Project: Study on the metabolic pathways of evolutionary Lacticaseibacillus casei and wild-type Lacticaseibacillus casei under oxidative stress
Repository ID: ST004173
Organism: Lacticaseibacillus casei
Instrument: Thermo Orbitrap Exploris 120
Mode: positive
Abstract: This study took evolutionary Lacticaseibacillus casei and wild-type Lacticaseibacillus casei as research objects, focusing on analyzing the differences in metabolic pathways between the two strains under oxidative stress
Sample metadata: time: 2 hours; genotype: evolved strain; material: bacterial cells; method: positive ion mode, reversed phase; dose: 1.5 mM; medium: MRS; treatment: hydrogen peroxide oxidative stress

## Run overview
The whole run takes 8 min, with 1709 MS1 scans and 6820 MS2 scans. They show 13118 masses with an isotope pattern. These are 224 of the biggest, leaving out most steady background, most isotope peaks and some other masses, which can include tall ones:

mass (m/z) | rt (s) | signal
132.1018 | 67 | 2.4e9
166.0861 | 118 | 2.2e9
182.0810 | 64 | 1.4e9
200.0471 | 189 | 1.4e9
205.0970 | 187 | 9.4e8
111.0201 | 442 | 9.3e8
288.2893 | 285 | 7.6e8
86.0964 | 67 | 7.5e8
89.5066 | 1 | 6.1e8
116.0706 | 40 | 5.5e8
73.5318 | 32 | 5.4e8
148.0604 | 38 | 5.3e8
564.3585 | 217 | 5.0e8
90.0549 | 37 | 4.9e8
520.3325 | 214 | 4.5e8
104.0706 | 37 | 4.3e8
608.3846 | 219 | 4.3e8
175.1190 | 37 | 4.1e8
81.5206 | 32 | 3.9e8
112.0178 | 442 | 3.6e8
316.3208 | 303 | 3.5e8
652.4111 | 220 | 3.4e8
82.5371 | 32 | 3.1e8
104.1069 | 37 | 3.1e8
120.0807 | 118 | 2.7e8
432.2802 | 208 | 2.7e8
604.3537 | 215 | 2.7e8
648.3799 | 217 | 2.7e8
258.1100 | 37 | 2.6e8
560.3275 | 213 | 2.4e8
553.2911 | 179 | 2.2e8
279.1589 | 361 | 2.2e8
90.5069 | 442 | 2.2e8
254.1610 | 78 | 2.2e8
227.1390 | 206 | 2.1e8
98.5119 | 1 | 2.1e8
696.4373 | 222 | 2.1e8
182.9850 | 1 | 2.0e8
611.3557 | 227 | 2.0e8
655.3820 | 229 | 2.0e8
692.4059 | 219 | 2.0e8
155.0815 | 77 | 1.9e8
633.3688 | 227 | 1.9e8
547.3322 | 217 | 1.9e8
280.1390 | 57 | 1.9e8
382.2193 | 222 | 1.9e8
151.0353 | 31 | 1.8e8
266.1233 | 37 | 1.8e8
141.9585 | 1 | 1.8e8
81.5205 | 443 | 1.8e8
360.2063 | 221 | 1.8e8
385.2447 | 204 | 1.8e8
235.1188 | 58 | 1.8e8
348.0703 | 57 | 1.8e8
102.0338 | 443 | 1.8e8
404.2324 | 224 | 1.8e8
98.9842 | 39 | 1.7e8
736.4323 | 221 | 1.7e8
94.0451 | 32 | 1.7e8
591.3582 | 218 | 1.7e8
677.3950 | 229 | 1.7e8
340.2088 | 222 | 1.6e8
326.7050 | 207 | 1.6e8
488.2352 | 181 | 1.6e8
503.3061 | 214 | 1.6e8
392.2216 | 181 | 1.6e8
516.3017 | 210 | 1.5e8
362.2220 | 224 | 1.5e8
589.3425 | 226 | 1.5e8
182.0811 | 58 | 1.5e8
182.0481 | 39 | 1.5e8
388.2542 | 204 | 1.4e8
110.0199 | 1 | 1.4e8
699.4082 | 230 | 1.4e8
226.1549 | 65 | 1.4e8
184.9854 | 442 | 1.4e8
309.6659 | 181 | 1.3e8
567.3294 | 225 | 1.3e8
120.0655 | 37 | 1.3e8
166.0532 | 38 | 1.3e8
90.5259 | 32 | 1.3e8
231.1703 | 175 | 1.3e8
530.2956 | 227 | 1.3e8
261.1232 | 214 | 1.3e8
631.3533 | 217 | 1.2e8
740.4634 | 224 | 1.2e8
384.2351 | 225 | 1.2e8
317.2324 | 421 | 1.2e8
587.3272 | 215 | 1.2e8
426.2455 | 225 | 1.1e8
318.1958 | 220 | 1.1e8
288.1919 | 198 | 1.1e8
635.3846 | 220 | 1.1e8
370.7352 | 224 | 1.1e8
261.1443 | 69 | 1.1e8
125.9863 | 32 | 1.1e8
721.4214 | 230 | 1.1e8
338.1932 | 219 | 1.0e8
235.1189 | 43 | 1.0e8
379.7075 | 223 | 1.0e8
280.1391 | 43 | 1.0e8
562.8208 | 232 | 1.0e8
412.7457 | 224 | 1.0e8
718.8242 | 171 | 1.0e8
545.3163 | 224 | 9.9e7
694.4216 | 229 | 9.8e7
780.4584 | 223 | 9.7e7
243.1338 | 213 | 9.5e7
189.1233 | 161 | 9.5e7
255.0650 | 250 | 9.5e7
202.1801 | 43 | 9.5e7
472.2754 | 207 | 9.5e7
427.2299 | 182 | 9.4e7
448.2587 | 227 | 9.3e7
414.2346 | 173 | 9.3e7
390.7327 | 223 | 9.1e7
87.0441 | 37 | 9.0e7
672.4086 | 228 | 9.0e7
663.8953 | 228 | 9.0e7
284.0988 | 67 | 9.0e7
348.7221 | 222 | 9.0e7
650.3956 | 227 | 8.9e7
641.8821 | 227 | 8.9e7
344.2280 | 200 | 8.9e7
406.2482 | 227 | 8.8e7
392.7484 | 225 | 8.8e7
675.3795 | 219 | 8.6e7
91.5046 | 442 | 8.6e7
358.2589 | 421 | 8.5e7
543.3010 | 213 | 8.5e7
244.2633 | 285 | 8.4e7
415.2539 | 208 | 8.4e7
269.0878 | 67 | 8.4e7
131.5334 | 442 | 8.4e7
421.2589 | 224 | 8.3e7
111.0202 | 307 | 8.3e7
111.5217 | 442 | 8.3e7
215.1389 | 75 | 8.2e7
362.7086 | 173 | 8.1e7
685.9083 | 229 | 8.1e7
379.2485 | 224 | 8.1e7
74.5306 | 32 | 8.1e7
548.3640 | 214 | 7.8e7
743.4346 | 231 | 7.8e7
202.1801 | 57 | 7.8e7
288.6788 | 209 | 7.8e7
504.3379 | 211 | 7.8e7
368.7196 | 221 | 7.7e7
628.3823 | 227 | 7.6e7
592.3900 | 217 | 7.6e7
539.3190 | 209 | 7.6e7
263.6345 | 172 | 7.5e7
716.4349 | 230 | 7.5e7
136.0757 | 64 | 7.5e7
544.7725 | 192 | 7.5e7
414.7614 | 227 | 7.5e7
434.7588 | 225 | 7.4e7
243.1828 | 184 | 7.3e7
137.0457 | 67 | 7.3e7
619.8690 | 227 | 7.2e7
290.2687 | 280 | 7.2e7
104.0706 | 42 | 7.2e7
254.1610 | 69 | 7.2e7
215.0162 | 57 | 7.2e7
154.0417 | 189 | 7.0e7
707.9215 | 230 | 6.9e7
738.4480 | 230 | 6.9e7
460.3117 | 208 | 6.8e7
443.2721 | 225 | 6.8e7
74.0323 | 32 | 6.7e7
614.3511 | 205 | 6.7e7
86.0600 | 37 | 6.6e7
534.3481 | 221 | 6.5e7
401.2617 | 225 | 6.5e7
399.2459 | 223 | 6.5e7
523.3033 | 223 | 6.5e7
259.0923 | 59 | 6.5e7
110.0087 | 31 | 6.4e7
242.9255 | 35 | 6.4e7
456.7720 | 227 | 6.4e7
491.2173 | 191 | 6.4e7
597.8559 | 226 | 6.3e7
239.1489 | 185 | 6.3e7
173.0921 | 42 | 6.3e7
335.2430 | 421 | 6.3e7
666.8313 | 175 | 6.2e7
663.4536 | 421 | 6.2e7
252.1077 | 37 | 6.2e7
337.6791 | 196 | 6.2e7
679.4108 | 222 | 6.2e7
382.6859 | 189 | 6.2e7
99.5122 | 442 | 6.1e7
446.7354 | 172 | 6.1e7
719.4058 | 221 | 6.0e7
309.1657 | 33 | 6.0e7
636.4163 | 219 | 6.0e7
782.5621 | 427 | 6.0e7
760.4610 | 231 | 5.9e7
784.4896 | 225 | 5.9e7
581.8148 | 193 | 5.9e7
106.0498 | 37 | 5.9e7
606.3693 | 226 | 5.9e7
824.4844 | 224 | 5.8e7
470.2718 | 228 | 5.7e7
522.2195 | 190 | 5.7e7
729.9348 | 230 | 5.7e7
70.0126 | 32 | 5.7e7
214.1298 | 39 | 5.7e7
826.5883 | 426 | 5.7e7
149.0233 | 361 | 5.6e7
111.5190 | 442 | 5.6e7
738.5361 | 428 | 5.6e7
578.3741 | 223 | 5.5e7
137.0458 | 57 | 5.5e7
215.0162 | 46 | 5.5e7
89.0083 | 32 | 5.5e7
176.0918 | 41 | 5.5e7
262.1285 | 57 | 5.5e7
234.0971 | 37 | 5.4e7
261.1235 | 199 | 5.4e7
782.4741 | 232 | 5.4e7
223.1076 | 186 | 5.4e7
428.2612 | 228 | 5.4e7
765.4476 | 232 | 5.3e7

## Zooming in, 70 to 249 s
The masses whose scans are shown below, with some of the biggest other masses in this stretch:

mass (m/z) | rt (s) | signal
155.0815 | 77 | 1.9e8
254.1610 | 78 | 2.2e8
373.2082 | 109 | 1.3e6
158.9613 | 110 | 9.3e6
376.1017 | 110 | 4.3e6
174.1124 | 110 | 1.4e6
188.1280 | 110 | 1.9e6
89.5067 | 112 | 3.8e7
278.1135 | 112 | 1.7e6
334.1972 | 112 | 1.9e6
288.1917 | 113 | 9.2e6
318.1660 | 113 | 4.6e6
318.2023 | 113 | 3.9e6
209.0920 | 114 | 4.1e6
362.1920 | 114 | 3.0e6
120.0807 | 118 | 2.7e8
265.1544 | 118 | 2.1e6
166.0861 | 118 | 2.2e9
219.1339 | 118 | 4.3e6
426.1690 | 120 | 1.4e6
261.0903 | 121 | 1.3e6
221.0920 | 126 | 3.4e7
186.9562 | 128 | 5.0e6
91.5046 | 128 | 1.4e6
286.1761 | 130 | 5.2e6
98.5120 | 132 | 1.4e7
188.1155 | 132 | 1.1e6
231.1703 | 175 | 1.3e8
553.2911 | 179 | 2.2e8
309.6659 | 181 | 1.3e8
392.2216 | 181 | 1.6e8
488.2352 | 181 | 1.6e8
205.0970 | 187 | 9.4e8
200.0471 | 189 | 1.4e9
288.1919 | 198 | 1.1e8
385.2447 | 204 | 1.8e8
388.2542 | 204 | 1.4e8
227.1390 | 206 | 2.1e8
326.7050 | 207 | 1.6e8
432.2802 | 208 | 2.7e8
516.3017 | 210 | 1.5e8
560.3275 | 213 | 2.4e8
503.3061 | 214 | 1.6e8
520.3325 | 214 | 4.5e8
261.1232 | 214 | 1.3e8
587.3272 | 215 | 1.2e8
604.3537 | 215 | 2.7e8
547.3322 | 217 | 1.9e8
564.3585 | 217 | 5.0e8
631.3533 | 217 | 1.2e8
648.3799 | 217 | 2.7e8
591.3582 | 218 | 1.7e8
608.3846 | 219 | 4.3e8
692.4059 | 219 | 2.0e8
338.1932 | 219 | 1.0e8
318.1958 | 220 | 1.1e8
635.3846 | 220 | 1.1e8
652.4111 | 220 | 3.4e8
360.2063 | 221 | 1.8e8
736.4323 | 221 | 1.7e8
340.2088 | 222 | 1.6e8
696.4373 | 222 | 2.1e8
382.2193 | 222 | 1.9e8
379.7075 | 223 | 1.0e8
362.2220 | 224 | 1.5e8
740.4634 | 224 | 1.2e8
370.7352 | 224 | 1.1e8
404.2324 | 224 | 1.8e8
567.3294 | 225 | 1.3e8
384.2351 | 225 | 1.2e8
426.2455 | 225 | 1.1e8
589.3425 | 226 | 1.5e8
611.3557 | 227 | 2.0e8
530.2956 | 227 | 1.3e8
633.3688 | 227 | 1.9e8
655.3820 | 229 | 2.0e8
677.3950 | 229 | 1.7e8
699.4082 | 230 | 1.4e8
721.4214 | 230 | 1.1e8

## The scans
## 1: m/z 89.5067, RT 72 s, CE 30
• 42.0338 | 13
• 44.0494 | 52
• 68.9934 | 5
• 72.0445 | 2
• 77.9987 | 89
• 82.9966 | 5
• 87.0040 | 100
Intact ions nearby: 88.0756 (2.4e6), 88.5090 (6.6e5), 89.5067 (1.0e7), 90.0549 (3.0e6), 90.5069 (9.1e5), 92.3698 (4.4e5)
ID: No confident formula. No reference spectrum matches.

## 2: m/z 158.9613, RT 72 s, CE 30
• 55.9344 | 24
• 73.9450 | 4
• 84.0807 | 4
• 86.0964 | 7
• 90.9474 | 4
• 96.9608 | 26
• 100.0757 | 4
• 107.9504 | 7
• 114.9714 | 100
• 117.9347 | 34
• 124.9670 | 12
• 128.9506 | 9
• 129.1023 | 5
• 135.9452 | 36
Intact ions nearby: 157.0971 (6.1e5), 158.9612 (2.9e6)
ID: Reads as salt cluster ion.

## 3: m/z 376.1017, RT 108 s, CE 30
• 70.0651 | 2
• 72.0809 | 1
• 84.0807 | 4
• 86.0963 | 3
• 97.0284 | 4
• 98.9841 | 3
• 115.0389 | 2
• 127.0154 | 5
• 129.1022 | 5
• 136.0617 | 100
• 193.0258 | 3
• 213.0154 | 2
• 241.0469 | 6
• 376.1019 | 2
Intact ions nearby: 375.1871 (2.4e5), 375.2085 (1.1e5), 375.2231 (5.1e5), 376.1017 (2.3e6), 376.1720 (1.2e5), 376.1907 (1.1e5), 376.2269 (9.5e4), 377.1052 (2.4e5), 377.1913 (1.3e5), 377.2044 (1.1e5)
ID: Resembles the [M+H]+ spectrum of 3'-AMP (Nc1ncnc2c1ncn2C1OC(CO)C(OP(=O)(O)O)C1O, m/z 348.0704); the precursor differs by +C2H4. That gives C12H18N5O7P ([M+H]+). The scaffold is a hypothesis.
Fragment ions: 376.1019 = C12H19N5O7P+ precursor | 241.0469 = C7H14O7P+ | 213.0154 = C5H10O7P+ | 193.0258 = C6H10O5P+ | 136.0617 = C5H6N5+ | 127.0154 = C2H8O4P+ | 115.0389 = C5H7O3+ | 98.9841 = H4O4P+ | 97.0284 = C5H5O2+

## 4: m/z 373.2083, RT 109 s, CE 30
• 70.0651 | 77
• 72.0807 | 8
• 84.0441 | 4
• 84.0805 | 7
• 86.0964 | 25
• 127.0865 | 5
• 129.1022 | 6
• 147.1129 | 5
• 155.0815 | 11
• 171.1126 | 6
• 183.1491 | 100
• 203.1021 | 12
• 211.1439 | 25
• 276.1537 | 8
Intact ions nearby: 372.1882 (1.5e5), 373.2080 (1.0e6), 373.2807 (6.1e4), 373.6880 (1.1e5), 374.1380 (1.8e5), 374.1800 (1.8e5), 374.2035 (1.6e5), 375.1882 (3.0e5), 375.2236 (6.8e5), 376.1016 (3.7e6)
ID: C16H29N4O6+; most likely C16H28N4O6 as [M+H]+. No structure assigned. Class: Polypeptides.
Chance of each structure for C16H28N4O6 [M+H]+: CCC(C)C(NC(=O)C1CCCN1)C(=O)NCC(=O)NC(CO)C(=O)O (in silico) (11%) | CC(C)CC(NC(=O)C1CCCN1)C(=O)NCC(=O)NC(CO)C(=O)O (in silico) (3%) | not listed (86%)
Fragment ions: 211.1439 = C11H19N2O2+ | 203.1021 = C8H15N2O4+ | 183.1491 = C10H19N2O+ | 171.1126 = C8H15N2O2+ | 155.0815 = C7H11N2O2+ | 147.1129 = C6H15N2O2+ | 129.1022 = C6H13N2O+ | 127.0865 = C6H11N2O+ | 86.0964 = C5H12N+ | 84.0805 = C5H10N+ | 84.0441 = C4H6NO+ | 72.0807 = C4H10N+ | 70.0651 = C4H8N+

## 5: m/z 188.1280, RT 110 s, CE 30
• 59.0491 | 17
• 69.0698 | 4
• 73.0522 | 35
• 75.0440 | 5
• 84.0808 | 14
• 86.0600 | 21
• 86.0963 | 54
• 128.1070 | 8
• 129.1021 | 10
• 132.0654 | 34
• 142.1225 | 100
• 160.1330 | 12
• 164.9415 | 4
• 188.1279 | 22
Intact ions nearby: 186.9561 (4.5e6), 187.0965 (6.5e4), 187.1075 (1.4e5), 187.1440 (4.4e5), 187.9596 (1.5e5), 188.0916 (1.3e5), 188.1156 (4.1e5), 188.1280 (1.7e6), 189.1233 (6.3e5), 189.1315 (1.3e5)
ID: Ion formula C9H18NO3+; adduct and structure open. Class: Carboxylic acids and derivatives.
Chance of each structure for C9H19NO4 [M+H-H2O]+: CC(C)CC(NC(C)C(O)O)C(=O)O (15%) | CCC(C)C(NC(C)C(O)O)C(=O)O (3%) | not listed (82%)
Fragment ions: 188.1279 = C9H18NO3+ precursor | 160.1330 = C8H18NO2+ | 142.1225 = C8H16NO+ | 132.0654 = C5H10NO3+ | 128.1070 = C7H14NO+ | 86.0963 = C5H12N+ | 86.0600 = C4H8NO+ | 84.0808 = C5H10N+ | 75.0440 = C3H7O2+ | 69.0698 = C5H9+ | 59.0491 = C3H7O+

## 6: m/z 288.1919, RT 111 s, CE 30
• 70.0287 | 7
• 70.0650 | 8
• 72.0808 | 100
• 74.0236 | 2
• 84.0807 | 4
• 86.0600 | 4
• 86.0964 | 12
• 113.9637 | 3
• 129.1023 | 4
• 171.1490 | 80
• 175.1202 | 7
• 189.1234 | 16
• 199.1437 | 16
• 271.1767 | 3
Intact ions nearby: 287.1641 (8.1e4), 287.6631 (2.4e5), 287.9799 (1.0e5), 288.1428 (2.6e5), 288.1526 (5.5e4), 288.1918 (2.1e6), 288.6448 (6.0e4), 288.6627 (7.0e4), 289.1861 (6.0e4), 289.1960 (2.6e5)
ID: C13H26N3O4+; most likely C13H25N3O4 as [M+H]+. No structure assigned.
Chance of each structure for C13H25N3O4 [M+H]+: Val-Val-Ala, CC(NC(=O)C(NC(=O)C(N)C(C)C)C(C)C)C(=O)O (27%) | Val-Ala-Val, CC(NC(=O)C(N)C(C)C)C(=O)NC(C(=O)O)C(C)C (7%) | not listed (66%)
Fragment ions: 199.1437 = C10H19N2O2+ | 189.1234 = C8H17N2O3+ | 171.1490 = C9H19N2O+ | 129.1023 = C6H13N2O+ | 86.0964 = C5H12N+ | 84.0807 = C5H10N+ | 72.0808 = C4H10N+ | 70.0650 = C4H8N+ | 70.0287 = C3H4NO+

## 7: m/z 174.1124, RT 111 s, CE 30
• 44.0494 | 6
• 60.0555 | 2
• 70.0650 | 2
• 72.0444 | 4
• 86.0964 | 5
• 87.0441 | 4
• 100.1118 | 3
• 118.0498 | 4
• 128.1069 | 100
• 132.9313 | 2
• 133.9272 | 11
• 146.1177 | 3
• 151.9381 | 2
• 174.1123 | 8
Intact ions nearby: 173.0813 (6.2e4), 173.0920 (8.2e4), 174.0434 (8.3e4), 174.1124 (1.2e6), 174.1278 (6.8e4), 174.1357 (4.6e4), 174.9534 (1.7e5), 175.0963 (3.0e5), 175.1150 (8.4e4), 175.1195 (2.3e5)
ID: Ion formula C8H16NO3+; adduct and structure open. Class: Carboxylic acids and derivatives.
Chance of each structure for C8H15NO3 [M+H]+: CC(C)CC(NCC=O)C(=O)O (in silico) (14%) | not listed (86%)
Fragment ions: 174.1123 = C8H16NO3+ precursor | 128.1069 = C7H14NO+ | 87.0441 = C4H7O2+ | 86.0964 = C5H12N+ | 72.0444 = C3H6NO+ | 44.0494 = C2H6N+

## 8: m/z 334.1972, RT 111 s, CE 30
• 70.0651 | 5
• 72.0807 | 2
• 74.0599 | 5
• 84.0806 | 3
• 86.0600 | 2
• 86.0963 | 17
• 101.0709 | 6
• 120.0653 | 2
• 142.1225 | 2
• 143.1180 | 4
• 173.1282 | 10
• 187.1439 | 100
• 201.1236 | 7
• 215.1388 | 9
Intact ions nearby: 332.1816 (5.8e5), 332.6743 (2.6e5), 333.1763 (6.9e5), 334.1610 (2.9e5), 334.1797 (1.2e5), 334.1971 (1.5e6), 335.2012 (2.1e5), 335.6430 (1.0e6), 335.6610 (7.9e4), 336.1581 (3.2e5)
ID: C14H28N3O6+; most likely C14H27N3O6 as [M+H]+. No structure assigned. Class: Polypeptides.
Chance of each structure for C14H27N3O6 [M+H]+: Thr-Leu-Thr, CC(C)CC(NC(=O)C(N)C(C)O)C(=O)NC(C(=O)O)C(C)O (19%) | Thr-Ile-Thr, CCC(C)C(NC(=O)C(N)C(C)O)C(=O)NC(C(=O)O)C(C)O (11%) | not listed (70%)
Fragment ions: 215.1388 = C10H19N2O3+ | 201.1236 = C9H17N2O3+ | 187.1439 = C9H19N2O2+ | 173.1282 = C8H17N2O2+ | 101.0709 = C4H9N2O+ | 86.0963 = C5H12N+ | 74.0599 = C3H8NO+ | 70.0651 = C4H8N+

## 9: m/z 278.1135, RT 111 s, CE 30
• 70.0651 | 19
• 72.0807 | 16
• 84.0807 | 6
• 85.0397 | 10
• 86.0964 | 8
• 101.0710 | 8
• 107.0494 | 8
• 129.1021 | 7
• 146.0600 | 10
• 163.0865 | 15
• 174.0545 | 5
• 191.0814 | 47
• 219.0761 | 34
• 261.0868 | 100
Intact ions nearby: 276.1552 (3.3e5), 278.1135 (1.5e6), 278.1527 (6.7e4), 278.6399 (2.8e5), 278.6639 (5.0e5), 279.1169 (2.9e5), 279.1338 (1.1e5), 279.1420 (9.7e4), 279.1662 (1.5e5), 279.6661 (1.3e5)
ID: C13H16N3O4+; most likely C13H15N3O4 as [M+H]+. No structure assigned. Class: Carboxylic acids and derivatives.
Chance of each structure: NC(=O)CC1NC(=O)C(Cc2ccc(O)cc2)NC1=O as [M+H]+ (in silico) (20%) | CC(=O)N1CC(=O)NC(=Cc2ccc(O)cc2)C1=O as [M+NH4]+ (4%) | not listed (76%)
Fragment ions: 261.0868 = C13H13N2O4+ | 219.0761 = C11H11N2O3+ | 191.0814 = C10H11N2O2+ | 174.0545 = C10H8NO2+ | 163.0865 = C9H11N2O+ | 146.0600 = C9H8NO+ | 107.0494 = C7H7O+ | 101.0710 = C4H9N2O+ | 86.0964 = C5H12N+ | 85.0397 = C3H5N2O+ | 84.0807 = C5H10N+ | 72.0807 = C4H10N+ | 70.0651 = C4H8N+

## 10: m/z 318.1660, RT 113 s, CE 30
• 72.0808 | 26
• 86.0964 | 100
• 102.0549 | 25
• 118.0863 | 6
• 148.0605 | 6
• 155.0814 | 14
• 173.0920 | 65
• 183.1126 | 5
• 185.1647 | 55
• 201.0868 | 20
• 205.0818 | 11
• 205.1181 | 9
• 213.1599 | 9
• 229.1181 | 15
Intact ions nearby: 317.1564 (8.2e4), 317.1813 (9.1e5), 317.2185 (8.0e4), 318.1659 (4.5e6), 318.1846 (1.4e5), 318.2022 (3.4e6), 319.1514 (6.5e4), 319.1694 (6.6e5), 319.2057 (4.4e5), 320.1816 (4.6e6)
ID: C13H24N3O6+; most likely C13H23N3O6 as [M+H]+. No structure assigned. Class: Polypeptides.
Fragment ions: 229.1181 = C10H17N2O4+ | 213.1599 = C11H21N2O2+ | 205.1181 = C8H17N2O4+ | 205.0818 = C7H13N2O5+ | 201.0868 = C8H13N2O4+ | 185.1647 = C10H21N2O+ | 183.1126 = C9H15N2O2+ | 173.0920 = C7H13N2O3+ | 155.0814 = C7H11N2O2+ | 148.0605 = C5H10NO4+ | 118.0863 = C5H12NO2+ | 102.0549 = C4H8NO2+ | 86.0964 = C5H12N+ | 72.0808 = C4H10N+

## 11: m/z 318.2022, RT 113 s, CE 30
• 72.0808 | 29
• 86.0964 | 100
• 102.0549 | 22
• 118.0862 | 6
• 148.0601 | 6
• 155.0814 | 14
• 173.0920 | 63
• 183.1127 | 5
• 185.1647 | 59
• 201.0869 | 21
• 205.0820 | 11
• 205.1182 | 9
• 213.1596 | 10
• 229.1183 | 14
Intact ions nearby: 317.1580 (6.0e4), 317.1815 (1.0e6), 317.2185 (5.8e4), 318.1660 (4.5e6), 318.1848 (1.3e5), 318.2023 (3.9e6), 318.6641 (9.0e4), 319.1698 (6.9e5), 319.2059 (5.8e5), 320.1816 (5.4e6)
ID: C14H28N3O5+; most likely C14H27N3O5 as [M+H]+. No structure assigned.
Fragment ions: 229.1183 = C10H17N2O4+ | 213.1596 = C11H21N2O2+ | 205.1182 = C8H17N2O4+ | 205.0820 = C7H13N2O5+ | 201.0869 = C8H13N2O4+ | 185.1647 = C10H21N2O+ | 183.1127 = C9H15N2O2+ | 173.0920 = C7H13N2O3+ | 155.0814 = C7H11N2O2+ | 148.0601 = C5H10NO4+ | 118.0862 = C5H12NO2+ | 102.0549 = C4H8NO2+ | 86.0964 = C5H12N+ | 72.0808 = C4H10N+

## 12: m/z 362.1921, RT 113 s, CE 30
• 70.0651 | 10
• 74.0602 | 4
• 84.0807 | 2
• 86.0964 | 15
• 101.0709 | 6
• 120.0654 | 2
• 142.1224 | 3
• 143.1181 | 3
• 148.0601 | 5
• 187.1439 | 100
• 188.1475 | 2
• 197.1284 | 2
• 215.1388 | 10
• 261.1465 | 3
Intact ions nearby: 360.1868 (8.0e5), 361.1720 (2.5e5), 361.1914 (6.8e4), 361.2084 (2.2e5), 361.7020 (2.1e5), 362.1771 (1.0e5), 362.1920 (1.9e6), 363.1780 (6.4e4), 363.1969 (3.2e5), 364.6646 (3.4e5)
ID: C15H28N3O7+; most likely C15H27N3O7 as [M+H]+. No structure assigned.
Fragment ions: 215.1388 = C10H19N2O3+ | 187.1439 = C9H19N2O2+ | 148.0601 = C5H10NO4+ | 101.0709 = C4H9N2O+ | 86.0964 = C5H12N+ | 70.0651 = C4H8N+

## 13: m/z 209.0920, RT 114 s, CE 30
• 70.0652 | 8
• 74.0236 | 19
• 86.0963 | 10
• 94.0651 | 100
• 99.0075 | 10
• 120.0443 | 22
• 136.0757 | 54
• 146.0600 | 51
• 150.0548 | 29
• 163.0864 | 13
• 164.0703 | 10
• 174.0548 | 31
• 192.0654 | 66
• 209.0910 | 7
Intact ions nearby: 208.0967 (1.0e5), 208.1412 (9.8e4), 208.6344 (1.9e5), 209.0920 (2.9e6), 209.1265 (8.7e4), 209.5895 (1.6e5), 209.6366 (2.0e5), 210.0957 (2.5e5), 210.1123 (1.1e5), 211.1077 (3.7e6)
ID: Putatively Kynurenine (C10H12N2O3, [M+H]+): Nc1ccccc1C(=O)CC(N)C(=O)O. Belongs to Organic oxygen compounds > Organooxygen compounds.
Fragment ions: 209.0910 = C10H13N2O3+ precursor | 192.0654 = C10H10NO3+ | 174.0548 = C10H8NO2+ | 164.0703 = C9H10NO2+ | 163.0864 = C9H11N2O+ | 150.0548 = C8H8NO2+ | 146.0600 = C9H8NO+ | 136.0757 = C8H10NO+ (*CC(=O)c1ccccc1N) | 120.0443 = C7H6NO+ (*C(=O)c1ccccc1N) | 99.0075 = C4H3O3+ | 94.0651 = C6H8N+ (*c1ccccc1N) | 74.0236 = C2H4NO2+

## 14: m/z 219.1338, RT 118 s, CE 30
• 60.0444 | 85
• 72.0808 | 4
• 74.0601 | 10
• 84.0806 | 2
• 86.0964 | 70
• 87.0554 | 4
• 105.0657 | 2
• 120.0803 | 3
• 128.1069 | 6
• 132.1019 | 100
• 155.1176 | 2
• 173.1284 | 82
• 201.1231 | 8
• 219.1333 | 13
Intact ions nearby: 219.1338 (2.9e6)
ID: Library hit: Serylleucine; C9H18N2O4; [M+H]+; C(=O)(NC(CC(C)C)C(=O)O)C(N)CO. Alternative with the same formula: Ser-Ile (CCC(C)C(NC(=O)C(N)CO)C(=O)O). Class: Organic acids and derivatives > Carboxylic acids and derivatives.
Fragment ions: 219.1333 = C9H19N2O4+ precursor | 201.1231 = C9H17N2O3+ | 173.1284 = C8H17N2O2+ | 155.1176 = C8H15N2O+ | 132.1019 = C6H14NO2+ | 128.1069 = C7H14NO+ | 105.0657 = C3H9N2O2+ | 87.0554 = C3H7N2O+ | 86.0964 = C5H12N+ | 84.0806 = C5H10N+ | 74.0601 = C3H8NO+ | 72.0808 = C4H10N+ | 60.0444 = C2H6NO+

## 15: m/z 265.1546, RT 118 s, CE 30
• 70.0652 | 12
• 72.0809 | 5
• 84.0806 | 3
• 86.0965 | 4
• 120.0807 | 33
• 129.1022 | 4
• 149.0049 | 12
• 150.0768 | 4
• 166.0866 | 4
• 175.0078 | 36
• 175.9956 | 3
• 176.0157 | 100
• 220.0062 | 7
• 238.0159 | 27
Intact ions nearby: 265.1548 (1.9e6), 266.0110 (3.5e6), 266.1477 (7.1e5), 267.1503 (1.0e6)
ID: Ion formula C14H21N2O3+; adduct and structure open. This ion alone may not settle the call. Some main peaks are unassigned, so the spectrum may be mixed.

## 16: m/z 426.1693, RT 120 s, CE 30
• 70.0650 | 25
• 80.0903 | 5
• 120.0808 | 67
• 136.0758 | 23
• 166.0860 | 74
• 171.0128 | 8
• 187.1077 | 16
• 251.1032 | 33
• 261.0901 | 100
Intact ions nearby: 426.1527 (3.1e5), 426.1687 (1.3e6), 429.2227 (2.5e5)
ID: Tentative composition C19H28N3O6S+.
Chance of each structure for C19H27N3O6S [M+H]+: Glu-Met-Phe, CSCCC(NC(=O)C(N)CCC(=O)O)C(=O)NC(Cc1ccccc1)C(=O)O (17%) | Met-Glu-Phe, CSCCC(N)C(=O)NC(CCC(=O)O)C(=O)NC(Cc1ccccc1)C(=O)O (6%) | not listed (77%)
Fragment ions: 251.1032 = C12H15N2O4+ | 187.1077 = C8H15N2O3+ | 166.0860 = C9H12NO2+ | 136.0758 = C8H10NO+ | 120.0808 = C8H10N+ | 70.0650 = C4H8N+

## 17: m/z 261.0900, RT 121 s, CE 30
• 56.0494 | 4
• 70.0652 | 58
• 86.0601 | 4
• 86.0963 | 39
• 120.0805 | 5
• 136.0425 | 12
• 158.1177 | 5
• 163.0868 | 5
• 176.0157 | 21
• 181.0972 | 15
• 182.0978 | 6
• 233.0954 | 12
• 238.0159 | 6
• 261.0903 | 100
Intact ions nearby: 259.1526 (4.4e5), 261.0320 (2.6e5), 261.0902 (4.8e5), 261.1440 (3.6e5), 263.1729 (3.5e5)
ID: Comes out with scan 16, whose fragments include this mass, so it may be a piece formed before the scan. Going by this scan only: C10H17N2O4S+; most likely C10H16N2O4S as [M+H]+. No structure assigned. Class: Carboxylic acids and derivatives. The spectrum may be mixed.
Chance of each structure for C10H16N2O4S [M+H]+: CS(=O)(=O)CCC1NC(=O)C2CCCN2C1=O (in silico) (20%) | not listed (80%)
Fragment ions: 261.0903 = C10H17N2O4S+ precursor | 233.0954 = C9H17N2O3S+ | 181.0972 = C9H13N2O2+ | 176.0157 = C9H6NOS+ | 163.0868 = C9H11N2O+ | 158.1177 = C8H16NO2+ | 136.0425 = C4H10NO2S+ | 120.0805 = C8H10N+ | 86.0963 = C5H12N+ | 86.0601 = C4H8NO+ | 70.0652 = C4H8N+ | 56.0494 = C3H6N+

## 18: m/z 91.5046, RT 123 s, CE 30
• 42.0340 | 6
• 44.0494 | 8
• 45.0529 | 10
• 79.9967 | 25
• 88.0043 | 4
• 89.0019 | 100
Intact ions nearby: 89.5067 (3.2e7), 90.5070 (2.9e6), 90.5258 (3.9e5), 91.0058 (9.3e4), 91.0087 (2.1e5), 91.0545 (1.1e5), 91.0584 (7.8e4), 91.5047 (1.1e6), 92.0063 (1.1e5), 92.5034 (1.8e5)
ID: No confident formula. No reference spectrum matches.

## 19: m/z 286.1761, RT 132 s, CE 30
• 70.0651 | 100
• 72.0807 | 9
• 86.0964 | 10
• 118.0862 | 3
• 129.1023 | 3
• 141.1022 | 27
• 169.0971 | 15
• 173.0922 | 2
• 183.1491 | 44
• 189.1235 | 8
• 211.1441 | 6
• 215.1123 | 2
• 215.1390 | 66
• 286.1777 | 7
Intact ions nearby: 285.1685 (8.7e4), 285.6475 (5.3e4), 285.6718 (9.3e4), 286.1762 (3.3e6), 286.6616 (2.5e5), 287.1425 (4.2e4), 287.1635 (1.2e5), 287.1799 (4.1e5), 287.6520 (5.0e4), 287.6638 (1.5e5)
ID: C13H24N3O4+; most likely C13H23N3O4 as [M+H]+. No structure assigned. Class: Carboxylic acids and derivatives.
Fragment ions: 286.1777 = C13H24N3O4+ precursor | 215.1390 = C10H19N2O3+ | 211.1441 = C11H19N2O2+ | 189.1235 = C8H17N2O3+ | 183.1491 = C10H19N2O+ | 169.0971 = C8H13N2O2+ | 141.1022 = C7H13N2O+ | 86.0964 = C5H12N+ | 72.0807 = C4H10N+ | 70.0651 = C4H8N+

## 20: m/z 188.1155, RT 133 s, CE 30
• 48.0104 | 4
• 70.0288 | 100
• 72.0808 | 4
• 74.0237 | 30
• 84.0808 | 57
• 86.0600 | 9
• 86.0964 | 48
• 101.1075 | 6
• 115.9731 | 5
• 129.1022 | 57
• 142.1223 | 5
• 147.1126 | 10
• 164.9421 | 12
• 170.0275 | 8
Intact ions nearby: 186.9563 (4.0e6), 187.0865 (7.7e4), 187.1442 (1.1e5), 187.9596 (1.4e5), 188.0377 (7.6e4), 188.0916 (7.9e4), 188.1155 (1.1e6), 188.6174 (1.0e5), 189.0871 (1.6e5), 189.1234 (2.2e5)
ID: By mass alone: 147.1126 C6H15N2O2+, 129.1022 C6H13N2O+, 86.0964 C5H12N+, 84.0808 C5H10N+. No confident formula. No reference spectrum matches.

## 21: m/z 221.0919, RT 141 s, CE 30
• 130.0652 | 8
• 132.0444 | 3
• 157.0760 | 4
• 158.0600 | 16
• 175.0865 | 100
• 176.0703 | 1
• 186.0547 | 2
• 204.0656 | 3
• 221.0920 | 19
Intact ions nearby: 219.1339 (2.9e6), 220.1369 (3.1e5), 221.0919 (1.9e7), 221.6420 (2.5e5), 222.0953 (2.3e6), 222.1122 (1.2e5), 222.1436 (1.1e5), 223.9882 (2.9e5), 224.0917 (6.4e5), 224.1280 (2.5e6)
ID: C11H13N2O3+; most likely C11H12N2O3 as [M+H]+. No structure assigned. Class: Indoles and derivatives.
Chance of each structure for C11H12N2O3 [M+H]+: Oxindolylalanine, NC(CC1C(=O)Nc2ccccc21)C(=O)O (52%) | O=C(O)C1CC2c3ccccc3NOC2N1 (4%) | 2-(3-amino-2-oxo-3,4-dihydro-1H-quinolin-4-yl)acetic acid, NC1C(=O)Nc2ccccc2C1CC(=O)O (4%) | O=C(O)C1CC2(O)c3ccccc3NC2N1 (3%) | not listed (37%)
Fragment ions: 221.0920 = C11H13N2O3+ precursor | 175.0865 = C10H11N2O+ | 158.0600 = C10H8NO+ | 157.0760 = C10H9N2+ | 130.0652 = C9H8N+

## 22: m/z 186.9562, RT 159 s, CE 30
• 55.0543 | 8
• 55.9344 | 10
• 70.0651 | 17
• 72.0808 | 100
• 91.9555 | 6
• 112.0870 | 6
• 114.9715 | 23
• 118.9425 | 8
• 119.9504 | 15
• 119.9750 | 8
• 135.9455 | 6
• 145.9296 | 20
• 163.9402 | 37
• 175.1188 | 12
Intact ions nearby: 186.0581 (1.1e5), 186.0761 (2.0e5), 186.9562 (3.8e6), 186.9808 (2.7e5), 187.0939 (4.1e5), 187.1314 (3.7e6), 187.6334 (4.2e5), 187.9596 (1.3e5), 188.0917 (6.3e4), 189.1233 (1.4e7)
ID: Probably not a sample metabolite as such: iron adduct ion, FeC4H5NO4+. The spectrum may be mixed.

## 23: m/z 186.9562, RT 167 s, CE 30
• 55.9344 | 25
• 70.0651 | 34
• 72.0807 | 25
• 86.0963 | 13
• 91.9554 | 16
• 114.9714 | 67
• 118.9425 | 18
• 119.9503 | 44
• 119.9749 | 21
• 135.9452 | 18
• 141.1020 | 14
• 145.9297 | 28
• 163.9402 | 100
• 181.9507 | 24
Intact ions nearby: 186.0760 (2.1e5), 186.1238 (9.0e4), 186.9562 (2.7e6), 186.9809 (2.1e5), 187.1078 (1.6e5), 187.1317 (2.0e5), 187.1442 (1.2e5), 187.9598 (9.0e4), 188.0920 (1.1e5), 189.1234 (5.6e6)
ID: Reads as inorganic or metal-containing ion.

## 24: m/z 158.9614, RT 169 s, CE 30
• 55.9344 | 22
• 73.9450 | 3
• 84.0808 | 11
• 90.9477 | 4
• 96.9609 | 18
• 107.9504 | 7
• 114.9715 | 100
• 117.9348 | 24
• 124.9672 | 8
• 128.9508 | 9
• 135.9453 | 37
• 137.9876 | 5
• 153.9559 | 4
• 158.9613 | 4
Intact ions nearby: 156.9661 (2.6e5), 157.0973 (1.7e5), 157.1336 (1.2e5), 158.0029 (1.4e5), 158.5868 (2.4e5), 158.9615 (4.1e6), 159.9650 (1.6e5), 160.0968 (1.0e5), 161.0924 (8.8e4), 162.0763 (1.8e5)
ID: Reads as salt cluster ion.

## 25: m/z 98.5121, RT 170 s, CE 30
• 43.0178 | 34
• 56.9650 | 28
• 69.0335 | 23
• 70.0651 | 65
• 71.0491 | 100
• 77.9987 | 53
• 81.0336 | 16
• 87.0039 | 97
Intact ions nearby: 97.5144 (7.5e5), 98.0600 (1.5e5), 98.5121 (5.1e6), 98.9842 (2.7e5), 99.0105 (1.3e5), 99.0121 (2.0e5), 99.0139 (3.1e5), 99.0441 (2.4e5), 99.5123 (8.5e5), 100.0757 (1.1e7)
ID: No confident formula. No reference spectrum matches.

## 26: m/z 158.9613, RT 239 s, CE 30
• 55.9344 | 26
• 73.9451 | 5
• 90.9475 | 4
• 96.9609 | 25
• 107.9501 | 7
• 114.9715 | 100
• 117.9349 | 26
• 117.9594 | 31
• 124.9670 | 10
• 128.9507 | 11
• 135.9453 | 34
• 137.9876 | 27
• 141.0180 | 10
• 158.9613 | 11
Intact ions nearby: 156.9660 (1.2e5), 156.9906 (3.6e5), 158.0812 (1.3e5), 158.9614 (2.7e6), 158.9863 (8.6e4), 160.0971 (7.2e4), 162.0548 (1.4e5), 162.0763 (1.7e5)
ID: Reads as salt cluster ion.

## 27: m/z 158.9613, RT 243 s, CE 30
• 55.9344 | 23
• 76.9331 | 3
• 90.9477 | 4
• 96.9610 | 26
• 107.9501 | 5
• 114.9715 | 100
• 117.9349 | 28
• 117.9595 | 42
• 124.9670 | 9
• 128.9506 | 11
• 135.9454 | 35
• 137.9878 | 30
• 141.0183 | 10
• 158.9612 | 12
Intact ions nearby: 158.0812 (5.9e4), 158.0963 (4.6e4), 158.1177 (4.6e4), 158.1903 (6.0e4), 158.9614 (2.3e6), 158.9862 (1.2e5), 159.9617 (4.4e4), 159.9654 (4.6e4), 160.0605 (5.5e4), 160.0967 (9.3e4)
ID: Reads as salt cluster ion.

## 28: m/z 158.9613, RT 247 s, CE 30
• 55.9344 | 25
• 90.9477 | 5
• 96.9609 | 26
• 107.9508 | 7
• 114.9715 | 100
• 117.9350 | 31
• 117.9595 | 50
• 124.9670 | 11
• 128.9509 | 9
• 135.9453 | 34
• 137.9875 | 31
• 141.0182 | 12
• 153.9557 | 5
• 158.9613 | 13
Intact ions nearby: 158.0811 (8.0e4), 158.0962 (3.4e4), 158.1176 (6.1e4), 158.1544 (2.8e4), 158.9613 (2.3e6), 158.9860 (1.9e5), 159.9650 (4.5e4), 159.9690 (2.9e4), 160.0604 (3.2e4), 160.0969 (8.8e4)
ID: Reads as salt cluster ion.

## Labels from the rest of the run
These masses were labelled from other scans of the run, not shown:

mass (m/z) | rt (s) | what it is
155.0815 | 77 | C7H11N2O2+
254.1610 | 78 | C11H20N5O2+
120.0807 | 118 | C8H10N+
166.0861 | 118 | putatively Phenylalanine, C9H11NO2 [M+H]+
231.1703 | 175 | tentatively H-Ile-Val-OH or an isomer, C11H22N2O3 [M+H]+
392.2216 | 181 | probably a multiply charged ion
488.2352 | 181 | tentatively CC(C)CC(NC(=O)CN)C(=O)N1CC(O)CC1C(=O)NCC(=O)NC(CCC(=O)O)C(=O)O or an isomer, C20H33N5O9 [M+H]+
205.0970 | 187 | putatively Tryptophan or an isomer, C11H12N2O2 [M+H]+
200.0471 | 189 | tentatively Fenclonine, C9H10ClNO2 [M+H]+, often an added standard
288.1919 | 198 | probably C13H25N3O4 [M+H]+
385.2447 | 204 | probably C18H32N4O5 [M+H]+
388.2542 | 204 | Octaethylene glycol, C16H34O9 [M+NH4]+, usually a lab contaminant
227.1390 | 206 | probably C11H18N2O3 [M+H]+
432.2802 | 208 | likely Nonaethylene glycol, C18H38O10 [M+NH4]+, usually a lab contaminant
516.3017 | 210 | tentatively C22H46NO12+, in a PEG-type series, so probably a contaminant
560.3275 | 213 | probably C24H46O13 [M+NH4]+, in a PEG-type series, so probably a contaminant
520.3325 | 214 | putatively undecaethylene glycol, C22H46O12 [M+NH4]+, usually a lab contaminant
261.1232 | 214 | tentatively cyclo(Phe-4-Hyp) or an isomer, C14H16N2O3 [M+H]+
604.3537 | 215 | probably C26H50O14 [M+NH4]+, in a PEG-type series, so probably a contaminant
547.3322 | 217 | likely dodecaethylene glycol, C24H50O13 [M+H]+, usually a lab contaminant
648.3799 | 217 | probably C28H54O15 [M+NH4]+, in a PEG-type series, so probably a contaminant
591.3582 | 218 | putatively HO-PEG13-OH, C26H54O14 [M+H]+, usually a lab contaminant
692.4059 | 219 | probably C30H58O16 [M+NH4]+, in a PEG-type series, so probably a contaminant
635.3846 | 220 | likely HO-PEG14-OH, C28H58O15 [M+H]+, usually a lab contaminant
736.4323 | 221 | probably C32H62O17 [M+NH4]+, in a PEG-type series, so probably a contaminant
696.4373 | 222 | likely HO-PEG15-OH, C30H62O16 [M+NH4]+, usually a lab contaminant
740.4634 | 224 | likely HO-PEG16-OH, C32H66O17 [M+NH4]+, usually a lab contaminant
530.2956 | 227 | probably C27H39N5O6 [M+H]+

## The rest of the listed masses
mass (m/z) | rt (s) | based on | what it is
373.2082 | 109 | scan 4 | probably C16H28N4O6 [M+H]+
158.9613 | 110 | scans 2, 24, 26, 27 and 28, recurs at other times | probably a salt cluster ion (perhaps background, or a peak's tail)
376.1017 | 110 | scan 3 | probably C12H18N5O7P [M+H]+
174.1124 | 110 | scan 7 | C8H16NO3+
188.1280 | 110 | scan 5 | C9H18NO3+
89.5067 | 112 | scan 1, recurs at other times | unknown (perhaps background, or a peak's tail)
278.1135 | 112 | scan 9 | probably C13H15N3O4 [M+H]+
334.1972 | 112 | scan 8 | probably C14H27N3O6 [M+H]+
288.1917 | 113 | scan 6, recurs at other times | probably C13H25N3O4 [M+H]+ (perhaps background, or a peak's tail)
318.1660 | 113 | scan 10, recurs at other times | probably C13H23N3O6 [M+H]+ (perhaps background, or a peak's tail)
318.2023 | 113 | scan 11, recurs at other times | probably C14H27N3O5 [M+H]+ (perhaps background, or a peak's tail)
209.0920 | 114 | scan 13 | putatively Kynurenine, C10H12N2O3 [M+H]+
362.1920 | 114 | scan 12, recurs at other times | probably C15H27N3O7 [M+H]+ (perhaps background, or a peak's tail)
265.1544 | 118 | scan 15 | probably C14H21N2O3+ (the spectrum may be mixed)
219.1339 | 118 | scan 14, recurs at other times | putatively Serylleucine or an isomer, C9H18N2O4 [M+H]+ (perhaps background, or a peak's tail)
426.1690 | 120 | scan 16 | tentatively C19H28N3O6S+
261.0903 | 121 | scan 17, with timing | C10H17N2O4S+, probably an in-source fragment of the molecule that gives 426.1690 (tentatively C19H28N3O6S+)
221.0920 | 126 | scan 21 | probably C11H12N2O3 [M+H]+
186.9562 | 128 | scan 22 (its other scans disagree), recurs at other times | probably an iron adduct ion (perhaps background, or a peak's tail)
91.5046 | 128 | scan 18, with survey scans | probably an isotope peak of 89.5067
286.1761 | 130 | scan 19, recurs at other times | probably C13H23N3O4 [M+H]+ (perhaps background, or a peak's tail)
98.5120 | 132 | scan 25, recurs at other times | unknown (perhaps background, or a peak's tail)
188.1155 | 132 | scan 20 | unknown
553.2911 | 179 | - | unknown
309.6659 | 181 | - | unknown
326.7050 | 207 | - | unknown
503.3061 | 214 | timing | probably [M+H]+ of the molecule that gives 520.3325 (putatively undecaethylene glycol), usually a lab contaminant
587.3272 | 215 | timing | probably [M+H]+ of the molecule that gives 604.3537 (C26H50O14), in a PEG-type series, so probably a contaminant
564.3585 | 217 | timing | probably [M+NH4]+ of the molecule that gives 547.3322 (likely dodecaethylene glycol), usually a lab contaminant
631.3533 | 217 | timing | probably [M+H]+ of the molecule that gives 648.3799 (C28H54O15), in a PEG-type series, so probably a contaminant
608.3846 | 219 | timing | probably [M+NH4]+ of the molecule that gives 591.3582 (putatively HO-PEG13-OH), usually a lab contaminant
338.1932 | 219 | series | probably a PEG-type polymer or detergent, in a series 44.026 Da apart in neutral mass
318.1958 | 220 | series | probably a PEG-type polymer or detergent, in a series 44.026 Da apart in neutral mass
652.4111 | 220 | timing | probably [M+NH4]+ of the molecule that gives 635.3846 (likely HO-PEG14-OH), usually a lab contaminant
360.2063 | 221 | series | probably a PEG-type polymer or detergent, in a series 44.026 Da apart in neutral mass
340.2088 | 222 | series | probably a PEG-type polymer or detergent, in a series 44.026 Da apart in neutral mass
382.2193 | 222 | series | probably a PEG-type polymer or detergent, in a series 44.026 Da apart in neutral mass
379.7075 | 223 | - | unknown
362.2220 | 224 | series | probably a PEG-type polymer or detergent, in a series 44.026 Da apart in neutral mass
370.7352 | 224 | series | probably a PEG-type polymer or detergent, in a series 44.026 Da apart in neutral mass
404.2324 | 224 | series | probably a PEG-type polymer or detergent, in a series 44.026 Da apart in neutral mass
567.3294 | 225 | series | probably a PEG-type polymer or detergent, in a series 44.026 Da apart in neutral mass
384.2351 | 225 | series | probably a PEG-type polymer or detergent, in a series 44.026 Da apart in neutral mass
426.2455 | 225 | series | probably a PEG-type polymer or detergent, in a series 44.026 Da apart in neutral mass
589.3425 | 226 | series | probably a PEG-type polymer or detergent, in a series 44.026 Da apart in neutral mass
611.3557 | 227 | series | probably a PEG-type polymer or detergent, in a series 44.026 Da apart in neutral mass
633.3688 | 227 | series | probably a PEG-type polymer or detergent, in a series 44.026 Da apart in neutral mass
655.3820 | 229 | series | probably a PEG-type polymer or detergent, in a series 44.026 Da apart in neutral mass
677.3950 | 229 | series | probably a PEG-type polymer or detergent, in a series 44.026 Da apart in neutral mass
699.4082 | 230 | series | probably a PEG-type polymer or detergent, in a series 44.026 Da apart in neutral mass
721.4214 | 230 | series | probably a PEG-type polymer or detergent, in a series 44.026 Da apart in neutral mass

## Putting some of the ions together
- At 214 s, 2 masses probably come from one molecule, putatively undecaethylene glycol (C22H46O12), usually a lab contaminant: 520.3325 [M+NH4]+ and 503.3061 [M+H]+.
- At 215 s, 2 masses probably come from one molecule, C26H50O14, in a PEG-type series, so probably a contaminant: 604.3537 [M+NH4]+ and 587.3272 [M+H]+.
- At 217 s, 2 masses probably come from one molecule, likely dodecaethylene glycol (C24H50O13), usually a lab contaminant: 547.3322 [M+H]+ and 564.3585 [M+NH4]+.
- At 217 s, 2 masses probably come from one molecule, C28H54O15, in a PEG-type series, so probably a contaminant: 648.3799 [M+NH4]+ and 631.3533 [M+H]+.
- At 218 s, 2 masses probably come from one molecule, putatively HO-PEG13-OH (C26H54O14), usually a lab contaminant: 591.3582 [M+H]+ and 608.3846 [M+NH4]+.
- At 220 s, 2 masses probably come from one molecule, likely HO-PEG14-OH (C28H58O15), usually a lab contaminant: 635.3846 [M+H]+ and 652.4111 [M+NH4]+.